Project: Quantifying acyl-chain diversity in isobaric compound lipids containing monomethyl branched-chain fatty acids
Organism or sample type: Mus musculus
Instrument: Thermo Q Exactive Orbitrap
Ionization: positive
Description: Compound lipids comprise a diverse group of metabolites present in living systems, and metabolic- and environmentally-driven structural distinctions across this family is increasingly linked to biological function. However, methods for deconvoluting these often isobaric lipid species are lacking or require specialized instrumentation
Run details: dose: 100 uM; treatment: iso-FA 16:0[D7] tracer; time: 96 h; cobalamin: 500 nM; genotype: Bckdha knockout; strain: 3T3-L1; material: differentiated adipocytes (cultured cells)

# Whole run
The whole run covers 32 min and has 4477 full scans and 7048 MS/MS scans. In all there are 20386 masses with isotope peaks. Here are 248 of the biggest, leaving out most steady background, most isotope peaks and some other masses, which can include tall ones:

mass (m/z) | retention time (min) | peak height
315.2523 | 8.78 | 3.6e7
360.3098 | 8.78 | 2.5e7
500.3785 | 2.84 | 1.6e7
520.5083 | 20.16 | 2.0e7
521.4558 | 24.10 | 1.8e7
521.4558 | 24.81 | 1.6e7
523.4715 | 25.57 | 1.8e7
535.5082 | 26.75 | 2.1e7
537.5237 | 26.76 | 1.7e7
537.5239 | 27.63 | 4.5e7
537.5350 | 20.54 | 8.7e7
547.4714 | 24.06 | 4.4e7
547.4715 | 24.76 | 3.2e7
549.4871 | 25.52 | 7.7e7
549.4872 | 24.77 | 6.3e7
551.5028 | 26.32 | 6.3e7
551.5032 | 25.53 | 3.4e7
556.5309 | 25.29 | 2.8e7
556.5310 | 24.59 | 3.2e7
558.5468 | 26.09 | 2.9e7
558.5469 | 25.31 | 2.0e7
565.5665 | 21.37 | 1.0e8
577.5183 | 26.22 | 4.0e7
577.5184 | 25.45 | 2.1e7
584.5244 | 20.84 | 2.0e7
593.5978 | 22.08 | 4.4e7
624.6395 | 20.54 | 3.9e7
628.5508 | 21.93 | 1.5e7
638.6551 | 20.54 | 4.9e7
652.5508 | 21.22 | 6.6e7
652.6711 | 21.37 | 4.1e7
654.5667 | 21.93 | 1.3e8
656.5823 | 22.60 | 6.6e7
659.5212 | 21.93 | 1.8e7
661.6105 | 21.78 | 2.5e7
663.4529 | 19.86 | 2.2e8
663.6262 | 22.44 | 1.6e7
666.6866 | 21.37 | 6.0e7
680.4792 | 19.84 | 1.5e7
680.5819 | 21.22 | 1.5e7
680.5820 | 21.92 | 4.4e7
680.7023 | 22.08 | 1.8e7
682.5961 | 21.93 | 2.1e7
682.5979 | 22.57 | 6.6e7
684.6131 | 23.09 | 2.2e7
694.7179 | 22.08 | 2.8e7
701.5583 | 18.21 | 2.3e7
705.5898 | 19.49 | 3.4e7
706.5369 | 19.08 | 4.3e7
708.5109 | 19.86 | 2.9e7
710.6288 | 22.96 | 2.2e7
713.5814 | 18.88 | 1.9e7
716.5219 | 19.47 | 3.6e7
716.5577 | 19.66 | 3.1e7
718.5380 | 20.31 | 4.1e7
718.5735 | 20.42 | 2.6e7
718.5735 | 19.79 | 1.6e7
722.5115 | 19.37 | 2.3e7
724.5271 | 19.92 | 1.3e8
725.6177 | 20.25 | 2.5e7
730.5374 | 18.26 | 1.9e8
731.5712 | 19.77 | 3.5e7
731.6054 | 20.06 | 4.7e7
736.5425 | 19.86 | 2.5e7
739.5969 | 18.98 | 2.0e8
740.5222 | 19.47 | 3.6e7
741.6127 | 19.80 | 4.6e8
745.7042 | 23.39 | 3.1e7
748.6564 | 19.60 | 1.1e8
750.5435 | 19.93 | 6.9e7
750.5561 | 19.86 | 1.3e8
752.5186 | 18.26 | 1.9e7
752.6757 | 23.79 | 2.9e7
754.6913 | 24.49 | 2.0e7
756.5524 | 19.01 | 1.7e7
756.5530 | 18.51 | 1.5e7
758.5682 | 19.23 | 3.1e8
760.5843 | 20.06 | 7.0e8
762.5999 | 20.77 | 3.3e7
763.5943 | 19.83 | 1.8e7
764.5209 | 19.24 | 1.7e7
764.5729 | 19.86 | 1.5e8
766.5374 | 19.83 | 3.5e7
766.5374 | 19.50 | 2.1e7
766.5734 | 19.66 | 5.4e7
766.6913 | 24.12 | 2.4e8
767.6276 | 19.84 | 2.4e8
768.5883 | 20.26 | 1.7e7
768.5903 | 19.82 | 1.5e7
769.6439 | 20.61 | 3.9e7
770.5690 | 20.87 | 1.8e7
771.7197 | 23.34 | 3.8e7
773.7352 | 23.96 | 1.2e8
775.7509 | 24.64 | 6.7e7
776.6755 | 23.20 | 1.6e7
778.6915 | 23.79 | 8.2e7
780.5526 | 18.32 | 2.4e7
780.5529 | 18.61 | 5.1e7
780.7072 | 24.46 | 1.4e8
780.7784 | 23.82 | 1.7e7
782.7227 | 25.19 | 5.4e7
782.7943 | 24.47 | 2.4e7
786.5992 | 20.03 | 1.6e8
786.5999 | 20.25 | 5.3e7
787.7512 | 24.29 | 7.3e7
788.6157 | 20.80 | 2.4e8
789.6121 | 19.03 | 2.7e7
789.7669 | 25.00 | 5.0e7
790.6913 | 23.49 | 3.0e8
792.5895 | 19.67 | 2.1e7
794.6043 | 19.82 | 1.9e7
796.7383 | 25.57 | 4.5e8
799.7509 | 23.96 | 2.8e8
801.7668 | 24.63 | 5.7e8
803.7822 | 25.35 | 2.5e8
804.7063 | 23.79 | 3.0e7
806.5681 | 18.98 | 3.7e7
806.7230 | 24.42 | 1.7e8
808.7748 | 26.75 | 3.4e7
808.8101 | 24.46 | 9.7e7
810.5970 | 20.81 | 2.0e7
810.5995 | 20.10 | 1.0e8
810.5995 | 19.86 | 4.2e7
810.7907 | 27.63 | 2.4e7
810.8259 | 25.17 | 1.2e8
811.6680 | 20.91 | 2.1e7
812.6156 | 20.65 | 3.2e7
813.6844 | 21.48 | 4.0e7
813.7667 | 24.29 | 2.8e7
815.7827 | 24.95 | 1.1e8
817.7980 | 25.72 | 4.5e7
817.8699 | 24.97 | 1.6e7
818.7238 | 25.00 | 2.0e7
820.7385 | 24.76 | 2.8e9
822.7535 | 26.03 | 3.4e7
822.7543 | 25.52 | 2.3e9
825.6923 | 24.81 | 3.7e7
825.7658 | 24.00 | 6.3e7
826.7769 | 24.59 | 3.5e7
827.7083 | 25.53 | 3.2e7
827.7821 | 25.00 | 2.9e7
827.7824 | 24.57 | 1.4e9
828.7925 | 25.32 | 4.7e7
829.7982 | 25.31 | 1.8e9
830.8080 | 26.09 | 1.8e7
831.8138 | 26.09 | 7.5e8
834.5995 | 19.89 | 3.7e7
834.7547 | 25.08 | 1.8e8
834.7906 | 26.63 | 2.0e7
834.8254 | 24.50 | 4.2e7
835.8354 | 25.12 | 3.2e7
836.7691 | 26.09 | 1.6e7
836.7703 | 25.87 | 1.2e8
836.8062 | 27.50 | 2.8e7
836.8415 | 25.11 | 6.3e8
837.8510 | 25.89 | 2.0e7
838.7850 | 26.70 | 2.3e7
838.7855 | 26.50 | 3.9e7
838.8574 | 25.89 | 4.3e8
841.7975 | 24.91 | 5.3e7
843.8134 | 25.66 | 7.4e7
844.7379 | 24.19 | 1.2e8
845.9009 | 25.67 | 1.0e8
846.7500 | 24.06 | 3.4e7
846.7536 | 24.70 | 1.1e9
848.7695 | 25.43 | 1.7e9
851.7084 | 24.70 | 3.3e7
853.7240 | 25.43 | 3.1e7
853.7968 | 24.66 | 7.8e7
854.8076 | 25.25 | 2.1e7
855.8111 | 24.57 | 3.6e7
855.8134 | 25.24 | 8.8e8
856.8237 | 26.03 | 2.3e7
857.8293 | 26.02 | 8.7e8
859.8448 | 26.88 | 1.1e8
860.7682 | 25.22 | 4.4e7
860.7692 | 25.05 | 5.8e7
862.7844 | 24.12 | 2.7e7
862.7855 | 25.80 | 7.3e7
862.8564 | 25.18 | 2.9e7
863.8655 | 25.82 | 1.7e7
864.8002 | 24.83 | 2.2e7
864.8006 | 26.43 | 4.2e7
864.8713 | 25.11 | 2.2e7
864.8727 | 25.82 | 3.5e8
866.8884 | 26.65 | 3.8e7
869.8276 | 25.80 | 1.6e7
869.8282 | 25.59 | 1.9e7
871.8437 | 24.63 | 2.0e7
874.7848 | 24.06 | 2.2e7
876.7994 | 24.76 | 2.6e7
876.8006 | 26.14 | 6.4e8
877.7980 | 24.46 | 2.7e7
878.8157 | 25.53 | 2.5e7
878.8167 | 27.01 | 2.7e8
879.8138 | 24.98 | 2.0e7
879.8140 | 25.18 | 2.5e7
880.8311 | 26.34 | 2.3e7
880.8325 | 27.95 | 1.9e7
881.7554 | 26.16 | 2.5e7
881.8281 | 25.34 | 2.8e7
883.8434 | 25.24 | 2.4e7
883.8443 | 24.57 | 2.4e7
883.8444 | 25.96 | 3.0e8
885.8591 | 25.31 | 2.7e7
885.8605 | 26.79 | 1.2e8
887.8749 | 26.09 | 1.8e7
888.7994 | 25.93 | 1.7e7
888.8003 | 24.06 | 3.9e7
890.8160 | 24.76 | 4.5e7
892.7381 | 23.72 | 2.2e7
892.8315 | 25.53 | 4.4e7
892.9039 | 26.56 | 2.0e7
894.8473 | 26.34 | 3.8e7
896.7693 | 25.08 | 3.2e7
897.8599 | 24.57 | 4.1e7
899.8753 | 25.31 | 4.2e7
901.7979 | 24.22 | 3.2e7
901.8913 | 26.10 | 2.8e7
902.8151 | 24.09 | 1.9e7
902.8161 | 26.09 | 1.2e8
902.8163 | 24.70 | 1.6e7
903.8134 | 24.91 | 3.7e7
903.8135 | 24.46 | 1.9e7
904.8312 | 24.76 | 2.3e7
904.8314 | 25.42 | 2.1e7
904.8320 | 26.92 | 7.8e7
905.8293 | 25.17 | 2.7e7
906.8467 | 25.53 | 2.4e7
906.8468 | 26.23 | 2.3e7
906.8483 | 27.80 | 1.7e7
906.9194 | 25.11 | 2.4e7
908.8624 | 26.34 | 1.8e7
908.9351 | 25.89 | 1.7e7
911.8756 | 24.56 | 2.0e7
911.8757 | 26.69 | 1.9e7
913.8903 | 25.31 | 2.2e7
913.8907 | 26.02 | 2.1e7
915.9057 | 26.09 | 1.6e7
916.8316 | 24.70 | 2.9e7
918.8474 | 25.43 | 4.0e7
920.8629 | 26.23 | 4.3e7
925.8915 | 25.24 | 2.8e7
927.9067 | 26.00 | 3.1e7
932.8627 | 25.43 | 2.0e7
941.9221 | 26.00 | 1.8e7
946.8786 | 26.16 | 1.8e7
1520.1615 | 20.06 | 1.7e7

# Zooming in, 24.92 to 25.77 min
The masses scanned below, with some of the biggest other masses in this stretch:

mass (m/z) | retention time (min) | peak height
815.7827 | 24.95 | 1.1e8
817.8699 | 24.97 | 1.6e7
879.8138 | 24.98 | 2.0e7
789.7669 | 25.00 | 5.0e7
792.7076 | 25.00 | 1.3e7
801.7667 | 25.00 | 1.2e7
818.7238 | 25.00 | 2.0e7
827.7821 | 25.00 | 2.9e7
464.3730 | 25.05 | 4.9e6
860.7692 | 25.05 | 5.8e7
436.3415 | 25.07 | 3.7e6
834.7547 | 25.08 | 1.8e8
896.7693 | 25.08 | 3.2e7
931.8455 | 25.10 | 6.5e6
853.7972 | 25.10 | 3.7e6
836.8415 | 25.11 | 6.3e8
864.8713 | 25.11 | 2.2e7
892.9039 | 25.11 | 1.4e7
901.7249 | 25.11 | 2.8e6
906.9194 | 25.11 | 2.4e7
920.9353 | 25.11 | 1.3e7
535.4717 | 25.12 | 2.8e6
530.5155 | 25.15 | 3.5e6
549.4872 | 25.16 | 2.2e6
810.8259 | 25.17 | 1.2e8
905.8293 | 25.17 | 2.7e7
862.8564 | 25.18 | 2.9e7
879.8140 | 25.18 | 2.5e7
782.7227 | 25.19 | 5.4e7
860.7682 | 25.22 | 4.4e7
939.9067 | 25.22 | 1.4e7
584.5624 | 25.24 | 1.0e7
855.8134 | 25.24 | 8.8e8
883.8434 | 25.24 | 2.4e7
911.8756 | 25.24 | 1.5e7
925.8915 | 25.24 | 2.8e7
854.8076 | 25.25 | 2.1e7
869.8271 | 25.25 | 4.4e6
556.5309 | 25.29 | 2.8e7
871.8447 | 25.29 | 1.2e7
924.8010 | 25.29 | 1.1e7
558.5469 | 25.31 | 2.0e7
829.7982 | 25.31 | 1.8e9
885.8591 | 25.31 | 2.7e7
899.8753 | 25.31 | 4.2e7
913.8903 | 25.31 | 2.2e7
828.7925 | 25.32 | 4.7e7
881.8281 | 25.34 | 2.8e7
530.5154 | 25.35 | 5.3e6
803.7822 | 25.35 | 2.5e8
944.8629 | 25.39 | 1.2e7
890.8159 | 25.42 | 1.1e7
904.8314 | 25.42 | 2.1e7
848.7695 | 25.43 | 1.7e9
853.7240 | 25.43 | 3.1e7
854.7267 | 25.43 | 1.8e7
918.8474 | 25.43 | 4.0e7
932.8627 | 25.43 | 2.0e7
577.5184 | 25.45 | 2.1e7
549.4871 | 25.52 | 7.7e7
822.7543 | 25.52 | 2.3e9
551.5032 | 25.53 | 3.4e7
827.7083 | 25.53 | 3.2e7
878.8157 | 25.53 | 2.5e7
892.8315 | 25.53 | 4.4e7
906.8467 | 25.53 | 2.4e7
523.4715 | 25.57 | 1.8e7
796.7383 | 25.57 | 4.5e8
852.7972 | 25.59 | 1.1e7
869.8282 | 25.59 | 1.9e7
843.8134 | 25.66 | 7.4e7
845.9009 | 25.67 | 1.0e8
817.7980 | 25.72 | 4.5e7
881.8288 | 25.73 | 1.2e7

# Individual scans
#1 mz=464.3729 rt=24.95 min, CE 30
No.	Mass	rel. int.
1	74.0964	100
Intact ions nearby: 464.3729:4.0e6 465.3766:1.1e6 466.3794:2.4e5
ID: Tentative composition C28H50NO4+. Estimated probability 0.78.
Annotated peaks: 74.0964 = C4H12N+

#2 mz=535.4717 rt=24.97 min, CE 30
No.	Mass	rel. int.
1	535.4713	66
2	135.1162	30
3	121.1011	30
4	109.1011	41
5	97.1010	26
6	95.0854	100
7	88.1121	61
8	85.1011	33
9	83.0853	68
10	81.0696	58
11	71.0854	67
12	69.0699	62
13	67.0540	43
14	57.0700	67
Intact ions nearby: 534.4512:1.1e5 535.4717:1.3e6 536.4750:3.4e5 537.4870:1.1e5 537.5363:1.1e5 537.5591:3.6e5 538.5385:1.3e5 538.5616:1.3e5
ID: C34H63O4+; most likely C34H64O5 as [M+H-H2O]+. No structure assigned. Estimated probability 0.78.
Annotated peaks: 57.0700 = C4H9+; 67.0540 = C5H7+; 69.0699 = C5H9+; 71.0854 = C5H11+; 81.0696 = C6H9+; 83.0853 = C6H11+; 85.1011 = C6H13+; 95.0854 = C7H11+; 97.1010 = C7H13+; 109.1011 = C8H13+; 121.1011 = C9H13+; 135.1162 = C10H15+; 535.4713 = precursor

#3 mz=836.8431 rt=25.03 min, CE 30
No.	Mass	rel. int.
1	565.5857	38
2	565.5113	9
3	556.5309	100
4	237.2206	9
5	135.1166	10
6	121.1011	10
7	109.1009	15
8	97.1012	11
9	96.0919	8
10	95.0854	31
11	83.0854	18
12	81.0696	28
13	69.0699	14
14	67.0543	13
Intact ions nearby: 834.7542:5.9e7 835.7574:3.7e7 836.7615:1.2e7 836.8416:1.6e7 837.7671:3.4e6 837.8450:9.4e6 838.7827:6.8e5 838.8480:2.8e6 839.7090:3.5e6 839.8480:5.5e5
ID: Tentative composition C54H110NO4+. Estimated probability 0.84. Class: Glycerolipids.
Annotated peaks: 67.0543 = C5H7+; 69.0699 = C5H9+; 81.0696 = C6H9+; 83.0854 = C6H11+; 95.0854 = C7H11+; 97.1012 = C7H13+; 109.1009 = C8H13+; 121.1011 = C9H13+; 135.1166 = C10H15+; 237.2206 = C16H29O+; 556.5309 = C34H70NO4+

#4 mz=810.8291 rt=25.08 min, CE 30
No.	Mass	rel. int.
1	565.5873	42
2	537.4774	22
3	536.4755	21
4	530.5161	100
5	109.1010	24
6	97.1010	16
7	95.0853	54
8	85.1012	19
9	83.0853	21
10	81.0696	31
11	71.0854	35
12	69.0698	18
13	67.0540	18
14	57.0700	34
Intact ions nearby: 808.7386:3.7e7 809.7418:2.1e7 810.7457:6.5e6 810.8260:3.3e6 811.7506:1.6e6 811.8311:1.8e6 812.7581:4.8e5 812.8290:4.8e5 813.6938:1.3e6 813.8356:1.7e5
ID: Small ions: 109.1010 C8H13+, 97.1010 C7H13+, 95.0853 C7H11+, 85.1012 C6H13+, 83.0853 C6H11+, 81.0696 C6H9+, 71.0854 C5H11+, 69.0698 C5H9+, 67.0540 C5H7+, 57.0700 C4H9+. The spectrum may be mixed.

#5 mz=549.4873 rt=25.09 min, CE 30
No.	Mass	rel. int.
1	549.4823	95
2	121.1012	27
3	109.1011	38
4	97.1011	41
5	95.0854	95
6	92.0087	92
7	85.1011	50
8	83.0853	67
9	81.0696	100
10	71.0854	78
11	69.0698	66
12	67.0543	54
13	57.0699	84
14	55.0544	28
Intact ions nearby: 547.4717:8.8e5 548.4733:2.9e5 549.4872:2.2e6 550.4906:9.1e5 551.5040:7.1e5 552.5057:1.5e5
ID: Small ions: 121.1012 C9H13+, 109.1011 C8H13+, 97.1011 C7H13+, 95.0854 C7H11+, 85.1011 C6H13+, 83.0853 C6H11+, 81.0696 C6H9+, 71.0854 C5H11+, 69.0698 C5H9+, 67.0543 C5H7+, 57.0699 C4H9+, 55.0544 C4H7+.

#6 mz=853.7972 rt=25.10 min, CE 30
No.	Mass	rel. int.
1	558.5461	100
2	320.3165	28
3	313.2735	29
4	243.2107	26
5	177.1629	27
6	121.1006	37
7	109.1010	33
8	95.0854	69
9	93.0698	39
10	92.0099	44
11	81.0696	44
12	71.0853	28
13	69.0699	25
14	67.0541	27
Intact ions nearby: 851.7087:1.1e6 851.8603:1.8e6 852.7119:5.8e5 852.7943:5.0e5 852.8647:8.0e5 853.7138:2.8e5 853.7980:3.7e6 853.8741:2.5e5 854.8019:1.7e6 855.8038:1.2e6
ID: Small ions: 121.1006 C9H13+, 109.1010 C8H13+, 95.0854 C7H11+, 93.0698 C7H9+, 81.0696 C6H9+, 71.0853 C5H11+, 69.0699 C5H9+, 67.0541 C5H7+.

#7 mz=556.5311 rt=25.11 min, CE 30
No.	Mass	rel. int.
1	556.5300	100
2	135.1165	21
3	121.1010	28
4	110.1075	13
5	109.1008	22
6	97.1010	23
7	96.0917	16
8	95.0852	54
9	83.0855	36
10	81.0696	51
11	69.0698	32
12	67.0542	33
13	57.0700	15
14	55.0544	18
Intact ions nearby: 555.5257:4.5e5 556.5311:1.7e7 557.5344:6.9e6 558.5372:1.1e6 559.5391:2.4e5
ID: Tentative composition C34H70NO4+. Estimated probability 0.56.
Annotated peaks: 55.0544 = C4H7+; 57.0700 = C4H9+; 67.0542 = C5H7+; 69.0698 = C5H9+; 81.0696 = C6H9+; 83.0855 = C6H11+; 95.0852 = C7H11+; 97.1010 = C7H13+; 109.1008 = C8H13+; 121.1010 = C9H13+; 135.1165 = C10H15+; 556.5300 = precursor

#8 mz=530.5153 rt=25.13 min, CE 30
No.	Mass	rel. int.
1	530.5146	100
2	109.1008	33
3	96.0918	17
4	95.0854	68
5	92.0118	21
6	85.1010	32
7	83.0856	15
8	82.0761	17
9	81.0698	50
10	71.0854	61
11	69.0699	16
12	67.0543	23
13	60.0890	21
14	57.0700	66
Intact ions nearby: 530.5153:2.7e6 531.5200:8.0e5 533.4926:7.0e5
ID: Formula candidates: C32H68NO4+ 0.23. Small ions: 109.1008 C8H13+, 95.0854 C7H11+, 85.1010 C6H13+, 83.0856 C6H11+, 81.0698 C6H9+, 71.0854 C5H11+, 69.0699 C5H9+, 67.0543 C5H7+, 57.0700 C4H9+.

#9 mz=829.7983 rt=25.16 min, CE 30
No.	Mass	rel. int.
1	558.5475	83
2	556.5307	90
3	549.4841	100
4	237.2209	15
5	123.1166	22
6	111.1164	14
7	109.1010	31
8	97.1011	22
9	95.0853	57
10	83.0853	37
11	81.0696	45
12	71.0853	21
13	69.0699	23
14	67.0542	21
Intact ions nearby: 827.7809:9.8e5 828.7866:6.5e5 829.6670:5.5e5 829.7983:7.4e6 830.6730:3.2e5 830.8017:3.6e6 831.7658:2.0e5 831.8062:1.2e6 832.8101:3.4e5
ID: Small ions: 123.1166 C9H15+, 111.1164 C8H15+, 109.1010 C8H13+, 97.1011 C7H13+, 95.0853 C7H11+, 83.0853 C6H11+, 81.0696 C6H9+, 71.0853 C5H11+, 69.0699 C5H9+, 67.0542 C5H7+.

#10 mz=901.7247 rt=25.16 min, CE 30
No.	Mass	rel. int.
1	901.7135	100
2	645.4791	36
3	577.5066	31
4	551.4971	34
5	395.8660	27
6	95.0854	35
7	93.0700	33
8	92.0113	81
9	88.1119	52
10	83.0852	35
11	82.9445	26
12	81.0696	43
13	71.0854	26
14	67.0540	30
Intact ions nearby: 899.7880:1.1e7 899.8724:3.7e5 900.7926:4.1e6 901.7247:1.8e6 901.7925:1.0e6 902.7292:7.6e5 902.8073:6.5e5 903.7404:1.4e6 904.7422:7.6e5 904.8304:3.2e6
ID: Composition C57H98NaO6+; not identified further. This ion alone may not settle the call.

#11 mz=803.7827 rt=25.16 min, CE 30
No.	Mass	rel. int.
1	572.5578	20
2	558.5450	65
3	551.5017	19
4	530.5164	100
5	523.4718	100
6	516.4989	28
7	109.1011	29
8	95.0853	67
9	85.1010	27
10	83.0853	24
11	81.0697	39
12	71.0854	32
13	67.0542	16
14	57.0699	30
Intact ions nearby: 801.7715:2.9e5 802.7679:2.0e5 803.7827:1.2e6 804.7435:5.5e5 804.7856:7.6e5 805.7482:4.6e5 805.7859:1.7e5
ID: Small ions: 109.1011 C8H13+, 95.0853 C7H11+, 85.1010 C6H13+, 83.0853 C6H11+, 81.0697 C6H9+, 71.0854 C5H11+, 67.0542 C5H7+, 57.0699 C4H9+.

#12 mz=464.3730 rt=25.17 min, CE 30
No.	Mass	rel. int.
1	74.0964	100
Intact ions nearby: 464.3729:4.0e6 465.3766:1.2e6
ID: Tentative composition C28H50NO4+. Estimated probability 0.78.
Annotated peaks: 74.0964 = C4H12N+

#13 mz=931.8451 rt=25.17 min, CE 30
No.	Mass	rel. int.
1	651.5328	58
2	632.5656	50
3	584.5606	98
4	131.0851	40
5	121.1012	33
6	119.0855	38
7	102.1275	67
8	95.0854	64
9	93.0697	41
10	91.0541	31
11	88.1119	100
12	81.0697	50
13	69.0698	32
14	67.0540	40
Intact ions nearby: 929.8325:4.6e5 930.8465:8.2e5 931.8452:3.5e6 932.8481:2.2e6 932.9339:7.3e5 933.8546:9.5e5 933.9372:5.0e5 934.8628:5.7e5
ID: Small ions: 131.0851 C10H11+, 121.1012 C9H13+, 119.0855 C9H11+, 102.1275 C6H16N+, 95.0854 C7H11+, 93.0697 C7H9+, 91.0541 C7H7+, 88.1119 C5H14N+, 81.0697 C6H9+, 69.0698 C5H9+, 67.0540 C5H7+.

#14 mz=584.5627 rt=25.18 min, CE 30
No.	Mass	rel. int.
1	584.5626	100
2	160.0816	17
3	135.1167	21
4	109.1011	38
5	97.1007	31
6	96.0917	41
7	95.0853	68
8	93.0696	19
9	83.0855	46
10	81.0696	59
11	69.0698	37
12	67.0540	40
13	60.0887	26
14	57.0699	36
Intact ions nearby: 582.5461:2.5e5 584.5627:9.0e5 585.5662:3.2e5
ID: Formula candidates: C36H74NO4+ 0.38. Small ions: 135.1167 C10H15+, 109.1011 C8H13+, 97.1007 C7H13+, 95.0853 C7H11+, 93.0696 C7H9+, 83.0855 C6H11+, 81.0696 C6H9+, 69.0698 C5H9+, 67.0540 C5H7+, 57.0699 C4H9+.

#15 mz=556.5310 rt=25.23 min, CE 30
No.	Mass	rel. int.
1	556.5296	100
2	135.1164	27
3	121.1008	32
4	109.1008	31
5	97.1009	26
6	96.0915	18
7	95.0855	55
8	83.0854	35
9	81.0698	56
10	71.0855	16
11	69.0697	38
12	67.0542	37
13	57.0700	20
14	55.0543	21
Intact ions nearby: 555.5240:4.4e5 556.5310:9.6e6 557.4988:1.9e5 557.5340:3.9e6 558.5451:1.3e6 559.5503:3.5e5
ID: Tentative composition C34H70NO4+. Estimated probability 0.56.
Annotated peaks: 55.0543 = C4H7+; 57.0700 = C4H9+; 67.0542 = C5H7+; 69.0697 = C5H9+; 71.0855 = C5H11+; 81.0698 = C6H9+; 83.0854 = C6H11+; 95.0855 = C7H11+; 97.1009 = C7H13+; 109.1008 = C8H13+; 121.1008 = C9H13+; 135.1164 = C10H15+; 556.5296 = precursor

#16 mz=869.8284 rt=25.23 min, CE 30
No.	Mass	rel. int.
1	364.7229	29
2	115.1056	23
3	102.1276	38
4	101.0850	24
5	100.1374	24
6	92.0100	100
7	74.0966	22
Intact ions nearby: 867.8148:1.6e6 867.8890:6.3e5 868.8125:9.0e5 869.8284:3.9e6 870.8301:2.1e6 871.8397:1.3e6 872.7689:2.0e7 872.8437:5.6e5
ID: Small ions: 102.1276 C6H16N+, 74.0966 C4H12N+.

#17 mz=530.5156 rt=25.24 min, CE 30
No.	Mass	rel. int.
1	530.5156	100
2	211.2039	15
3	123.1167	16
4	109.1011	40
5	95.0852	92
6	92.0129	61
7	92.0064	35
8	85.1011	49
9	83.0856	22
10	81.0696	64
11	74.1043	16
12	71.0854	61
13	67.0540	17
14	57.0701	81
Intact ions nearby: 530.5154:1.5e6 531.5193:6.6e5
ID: Formula candidates: C32H68NO4+ 0.26. Small ions: 123.1167 C9H15+, 109.1011 C8H13+, 95.0852 C7H11+, 85.1011 C6H13+, 83.0856 C6H11+, 81.0696 C6H9+, 71.0854 C5H11+, 67.0540 C5H7+, 57.0701 C4H9+.

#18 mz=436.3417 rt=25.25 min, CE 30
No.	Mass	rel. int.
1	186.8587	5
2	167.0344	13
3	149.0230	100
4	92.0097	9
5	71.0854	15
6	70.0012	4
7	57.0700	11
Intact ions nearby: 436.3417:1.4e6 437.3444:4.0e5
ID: C26H46NO4+; most likely C26H42O4 as [M+NH4]+. No structure assigned. Estimated probability 0.92.
Structure candidates for C26H42O4 [M+NH4]+, most likely first: 11% Dinonyl phthalate, CCCCCCCCCOC(=O)c1ccccc1C(=O)OCCCCCCCCC; 5% Octyl decyl phthalate, CCCCCCCCCCOC(=O)c1ccccc1C(=O)OCCCCCCCC; 4% 1-O-heptyl 2-O-undecyl benzene-1,2-dicarboxylate, CCCCCCCCCCCOC(=O)c1ccccc1C(=O)OCCCCCCC; 3% bis(2-ethylheptyl) benzene-1,2-dicarboxylate, CCCCCC(CC)COC(=O)c1ccccc1C(=O)OCC(CC)CCCCC; 77% not listed
Annotated peaks: 57.0700 = C4H9+; 71.0854 = C5H11+; 149.0230 = C8H5O3+; 167.0344 = C8H7O4+

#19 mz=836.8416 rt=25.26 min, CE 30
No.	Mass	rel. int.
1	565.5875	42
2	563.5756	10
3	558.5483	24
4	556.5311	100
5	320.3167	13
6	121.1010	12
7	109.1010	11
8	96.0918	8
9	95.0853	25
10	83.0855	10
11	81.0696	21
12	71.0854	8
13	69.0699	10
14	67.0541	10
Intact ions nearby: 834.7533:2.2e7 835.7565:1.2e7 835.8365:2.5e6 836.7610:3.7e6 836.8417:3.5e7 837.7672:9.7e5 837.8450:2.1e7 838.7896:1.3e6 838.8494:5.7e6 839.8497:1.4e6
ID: Tentative composition C54H110NO4+. Estimated probability 0.84.
Annotated peaks: 67.0541 = C5H7+; 69.0699 = C5H9+; 71.0854 = C5H11+; 81.0696 = C6H9+; 83.0855 = C6H11+; 95.0853 = C7H11+; 109.1010 = C8H13+; 121.1010 = C9H13+; 556.5311 = C34H70NO4+; 563.5756 = C38H75O2+

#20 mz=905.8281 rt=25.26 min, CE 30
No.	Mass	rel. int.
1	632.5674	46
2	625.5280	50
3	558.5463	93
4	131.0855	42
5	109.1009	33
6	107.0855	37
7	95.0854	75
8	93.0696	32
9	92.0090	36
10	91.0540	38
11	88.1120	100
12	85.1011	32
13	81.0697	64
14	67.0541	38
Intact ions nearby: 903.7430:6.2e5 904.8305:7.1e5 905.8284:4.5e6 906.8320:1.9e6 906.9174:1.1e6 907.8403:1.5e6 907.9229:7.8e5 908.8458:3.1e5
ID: Small ions: 131.0855 C10H11+, 109.1009 C8H13+, 107.0855 C8H11+, 95.0854 C7H11+, 93.0696 C7H9+, 91.0540 C7H7+, 88.1120 C5H14N+, 85.1011 C6H13+, 81.0697 C6H9+, 67.0541 C5H7+.

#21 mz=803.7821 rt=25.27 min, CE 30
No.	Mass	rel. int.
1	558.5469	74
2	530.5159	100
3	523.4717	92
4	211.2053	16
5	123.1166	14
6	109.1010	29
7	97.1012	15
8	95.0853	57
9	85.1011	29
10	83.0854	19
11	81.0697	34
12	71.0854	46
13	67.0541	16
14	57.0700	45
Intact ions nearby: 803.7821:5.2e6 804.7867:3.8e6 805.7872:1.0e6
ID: Small ions: 123.1166 C9H15+, 109.1010 C8H13+, 97.1012 C7H13+, 95.0853 C7H11+, 85.1011 C6H13+, 83.0854 C6H11+, 81.0697 C6H9+, 71.0854 C5H11+, 67.0541 C5H7+, 57.0700 C4H9+.

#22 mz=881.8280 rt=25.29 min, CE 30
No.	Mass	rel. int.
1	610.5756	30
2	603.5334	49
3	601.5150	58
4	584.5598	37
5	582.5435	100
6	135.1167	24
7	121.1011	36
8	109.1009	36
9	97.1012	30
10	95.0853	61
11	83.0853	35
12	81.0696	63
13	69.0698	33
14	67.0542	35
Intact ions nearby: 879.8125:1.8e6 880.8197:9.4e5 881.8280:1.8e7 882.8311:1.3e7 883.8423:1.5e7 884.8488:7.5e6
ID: Small ions: 135.1167 C10H15+, 121.1011 C9H13+, 109.1009 C8H13+, 97.1012 C7H13+, 95.0853 C7H11+, 83.0853 C6H11+, 81.0696 C6H9+, 69.0698 C5H9+, 67.0542 C5H7+.

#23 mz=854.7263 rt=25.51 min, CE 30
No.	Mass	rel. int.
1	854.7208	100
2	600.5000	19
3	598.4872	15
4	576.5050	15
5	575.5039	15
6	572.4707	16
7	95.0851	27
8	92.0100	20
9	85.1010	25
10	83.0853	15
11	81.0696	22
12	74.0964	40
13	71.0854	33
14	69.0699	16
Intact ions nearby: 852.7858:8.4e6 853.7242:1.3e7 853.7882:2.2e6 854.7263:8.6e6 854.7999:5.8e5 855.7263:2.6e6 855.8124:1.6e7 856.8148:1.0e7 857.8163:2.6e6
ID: Composition C53H98NaO6+; not identified further. Estimated probability 0.92. Class: Glycerolipids. What was isolated is the M+1 isotope of that ion.

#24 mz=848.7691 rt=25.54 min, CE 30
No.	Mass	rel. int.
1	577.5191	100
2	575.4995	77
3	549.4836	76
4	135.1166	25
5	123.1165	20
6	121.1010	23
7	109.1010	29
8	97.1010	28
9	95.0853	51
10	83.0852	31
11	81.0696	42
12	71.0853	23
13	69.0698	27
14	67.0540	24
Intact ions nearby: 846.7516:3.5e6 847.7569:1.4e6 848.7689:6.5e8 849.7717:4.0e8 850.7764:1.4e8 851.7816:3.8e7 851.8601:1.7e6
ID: [M+NH4]+ of TG 50:2, C53H98O6 (rule-based lipid annotation). Sum composition; the individual chains are not resolved.
Annotated peaks: 67.0540 = C5H7+; 69.0698 = C5H9+; 71.0853 = C5H11+; 81.0696 = C6H9+; 83.0852 = C6H11+; 95.0853 = C7H11+; 97.1010 = C7H13+; 109.1010 = C8H13+; 121.1010 = C9H13+; 123.1165 = C9H15+; 135.1166 = C10H15+; 577.5191 = C37H69O4+

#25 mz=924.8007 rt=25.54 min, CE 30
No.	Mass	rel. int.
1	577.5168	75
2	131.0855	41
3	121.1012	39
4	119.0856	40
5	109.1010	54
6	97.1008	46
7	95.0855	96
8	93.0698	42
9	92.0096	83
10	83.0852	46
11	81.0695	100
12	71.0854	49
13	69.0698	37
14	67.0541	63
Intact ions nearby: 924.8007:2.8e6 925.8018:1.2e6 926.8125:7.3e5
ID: Tentative composition C59H106NO6+.
Annotated peaks: 67.0541 = C5H7+; 69.0698 = C5H9+; 71.0854 = C5H11+; 81.0695 = C6H9+; 83.0852 = C6H11+; 93.0698 = C7H9+; 95.0855 = C7H11+; 97.1008 = C7H13+; 109.1010 = C8H13+; 119.0856 = C9H11+; 121.1012 = C9H13+; 131.0855 = C10H11+; 577.5168 = C37H69O4+

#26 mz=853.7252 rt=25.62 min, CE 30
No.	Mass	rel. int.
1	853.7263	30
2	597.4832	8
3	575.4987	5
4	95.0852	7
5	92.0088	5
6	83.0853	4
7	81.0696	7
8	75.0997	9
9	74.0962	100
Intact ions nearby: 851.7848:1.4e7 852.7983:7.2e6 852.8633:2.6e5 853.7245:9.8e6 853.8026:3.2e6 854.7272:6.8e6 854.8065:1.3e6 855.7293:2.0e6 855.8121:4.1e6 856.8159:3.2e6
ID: Comes out with scan 24, and the two masses fit one molecule, C53H98O6, as [M+NH4]+ there and [M+Na]+ here. The ion is then C53H98NaO6+.

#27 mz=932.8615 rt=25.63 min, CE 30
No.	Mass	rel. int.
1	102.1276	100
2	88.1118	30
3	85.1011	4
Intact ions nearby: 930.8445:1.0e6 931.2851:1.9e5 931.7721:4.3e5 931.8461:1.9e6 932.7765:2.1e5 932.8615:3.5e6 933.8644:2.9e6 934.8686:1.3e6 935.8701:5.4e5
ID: Tentative composition C59H114NO6+. Estimated probability 0.80.
Annotated peaks: 85.1011 = C6H13+

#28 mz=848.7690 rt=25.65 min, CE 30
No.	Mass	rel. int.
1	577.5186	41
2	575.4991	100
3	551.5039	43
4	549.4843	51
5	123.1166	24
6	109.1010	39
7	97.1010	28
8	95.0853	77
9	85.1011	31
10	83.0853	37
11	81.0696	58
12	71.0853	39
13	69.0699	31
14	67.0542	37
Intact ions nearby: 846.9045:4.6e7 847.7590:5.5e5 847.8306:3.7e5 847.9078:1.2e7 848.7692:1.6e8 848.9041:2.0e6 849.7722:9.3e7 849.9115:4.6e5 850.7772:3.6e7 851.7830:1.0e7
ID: [M+NH4]+ of TG 50:2, C53H98O6 (rule-based lipid annotation).
Annotated peaks: 67.0542 = C5H7+; 69.0699 = C5H9+; 71.0853 = C5H11+; 81.0696 = C6H9+; 83.0853 = C6H11+; 85.1011 = C6H13+; 95.0853 = C7H11+; 97.1010 = C7H13+; 109.1010 = C8H13+; 123.1166 = C9H15+; 549.4843 = C35H65O4+; 551.5039 = C35H67O4+; 577.5186 = C37H69O4+

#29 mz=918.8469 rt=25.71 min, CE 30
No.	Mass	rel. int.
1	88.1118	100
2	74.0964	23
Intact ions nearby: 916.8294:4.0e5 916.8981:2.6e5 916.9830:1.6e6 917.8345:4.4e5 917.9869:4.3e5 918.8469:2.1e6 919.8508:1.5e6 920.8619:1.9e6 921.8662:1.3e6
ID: Tentative composition C58H112NO6+. Estimated probability 0.83.

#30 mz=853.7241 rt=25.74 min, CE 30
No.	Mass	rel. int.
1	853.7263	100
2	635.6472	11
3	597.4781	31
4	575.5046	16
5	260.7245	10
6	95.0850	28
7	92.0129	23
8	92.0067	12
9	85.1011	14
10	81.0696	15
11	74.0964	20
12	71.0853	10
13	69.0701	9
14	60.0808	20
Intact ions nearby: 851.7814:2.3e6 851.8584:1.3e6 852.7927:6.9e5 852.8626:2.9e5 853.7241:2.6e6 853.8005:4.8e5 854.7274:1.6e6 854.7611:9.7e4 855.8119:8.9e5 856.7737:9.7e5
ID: This mass peaks at the same time as that of scan 24, and the two masses fit one molecule, C53H98O6, as [M+NH4]+ there and [M+Na]+ here. The ion is then C53H98NaO6+.

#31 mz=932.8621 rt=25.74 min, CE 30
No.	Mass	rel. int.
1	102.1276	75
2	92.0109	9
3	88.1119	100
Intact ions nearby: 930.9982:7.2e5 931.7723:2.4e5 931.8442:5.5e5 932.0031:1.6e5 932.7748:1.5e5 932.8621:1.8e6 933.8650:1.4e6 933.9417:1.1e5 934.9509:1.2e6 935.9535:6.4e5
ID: Tentative composition C59H114NO6+. Estimated probability 0.83.

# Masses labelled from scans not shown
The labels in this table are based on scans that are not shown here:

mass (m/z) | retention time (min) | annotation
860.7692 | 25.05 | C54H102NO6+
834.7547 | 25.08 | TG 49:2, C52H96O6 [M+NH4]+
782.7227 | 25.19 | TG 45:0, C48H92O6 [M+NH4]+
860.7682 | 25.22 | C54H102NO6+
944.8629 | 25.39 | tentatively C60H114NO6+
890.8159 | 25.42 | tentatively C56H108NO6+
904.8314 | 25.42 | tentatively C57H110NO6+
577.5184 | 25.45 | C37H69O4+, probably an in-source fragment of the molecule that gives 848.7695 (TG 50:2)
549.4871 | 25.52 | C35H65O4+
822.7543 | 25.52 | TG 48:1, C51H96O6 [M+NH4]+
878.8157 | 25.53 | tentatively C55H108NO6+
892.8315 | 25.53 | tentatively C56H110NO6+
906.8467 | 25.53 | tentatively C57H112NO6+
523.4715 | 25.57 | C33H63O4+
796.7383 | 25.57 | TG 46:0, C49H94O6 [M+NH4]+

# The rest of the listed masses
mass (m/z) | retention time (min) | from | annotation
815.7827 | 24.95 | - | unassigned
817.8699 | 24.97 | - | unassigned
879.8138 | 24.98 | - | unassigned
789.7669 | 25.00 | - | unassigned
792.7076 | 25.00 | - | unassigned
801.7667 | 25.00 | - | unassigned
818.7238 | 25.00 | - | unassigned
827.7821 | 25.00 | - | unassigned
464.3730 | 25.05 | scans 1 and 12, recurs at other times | tentatively C28H50NO4+ (perhaps background, or a peak's tail)
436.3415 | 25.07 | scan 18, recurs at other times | probably C26H42O4 [M+NH4]+ (perhaps background, or a peak's tail)
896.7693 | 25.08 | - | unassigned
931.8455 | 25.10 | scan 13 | unassigned
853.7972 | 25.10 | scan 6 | unassigned
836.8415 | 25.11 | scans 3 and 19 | tentatively C54H110NO4+
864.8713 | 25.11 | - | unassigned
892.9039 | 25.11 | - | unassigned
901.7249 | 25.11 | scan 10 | probably C57H98NaO6+
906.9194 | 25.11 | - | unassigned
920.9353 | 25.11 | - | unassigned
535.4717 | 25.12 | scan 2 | probably C34H64O5 [M+H-H2O]+
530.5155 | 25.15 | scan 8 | unassigned
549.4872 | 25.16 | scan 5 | unassigned
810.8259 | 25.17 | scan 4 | unassigned
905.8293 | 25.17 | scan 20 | unassigned
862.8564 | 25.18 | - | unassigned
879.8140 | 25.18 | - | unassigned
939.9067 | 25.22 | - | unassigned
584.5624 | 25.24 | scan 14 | unassigned
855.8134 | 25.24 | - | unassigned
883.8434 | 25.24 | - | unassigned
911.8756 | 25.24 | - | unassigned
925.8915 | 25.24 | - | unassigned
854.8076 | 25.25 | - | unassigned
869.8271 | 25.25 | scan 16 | unassigned
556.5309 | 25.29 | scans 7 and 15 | tentatively C34H70NO4+
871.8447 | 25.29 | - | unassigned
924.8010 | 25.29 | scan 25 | tentatively C59H106NO6+
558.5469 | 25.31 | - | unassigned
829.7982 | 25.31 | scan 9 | unassigned
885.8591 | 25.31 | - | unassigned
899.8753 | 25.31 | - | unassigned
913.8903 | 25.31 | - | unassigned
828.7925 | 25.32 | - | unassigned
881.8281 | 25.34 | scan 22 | unassigned
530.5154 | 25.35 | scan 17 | unassigned
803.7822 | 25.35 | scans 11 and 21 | unassigned
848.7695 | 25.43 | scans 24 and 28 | TG 50:2, C53H98O6 [M+NH4]+
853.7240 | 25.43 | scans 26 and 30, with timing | probably [M+Na]+ of the molecule that gives 848.7695 (TG 50:2)
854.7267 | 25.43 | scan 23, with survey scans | probably an isotope peak of 853.7240
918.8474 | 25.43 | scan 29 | tentatively C58H112NO6+
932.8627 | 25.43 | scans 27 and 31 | tentatively C59H114NO6+
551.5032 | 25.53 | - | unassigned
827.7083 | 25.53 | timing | probably [M+Na]+ of the molecule that gives 822.7543 (TG 48:1)
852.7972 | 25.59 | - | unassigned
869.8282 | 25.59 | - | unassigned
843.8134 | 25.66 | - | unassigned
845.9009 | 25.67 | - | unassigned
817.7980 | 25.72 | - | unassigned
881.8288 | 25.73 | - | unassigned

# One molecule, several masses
- At 25.43 min, 3 masses probably come from one molecule, TG 50:2 (C53H98O6): 848.7695 [M+NH4]+, 853.7240 [M+Na]+ and 577.5184 fragment.
- At 25.52 min, 2 masses probably come from one molecule, TG 48:1 (C51H96O6): 822.7543 [M+NH4]+ and 827.7083 [M+Na]+.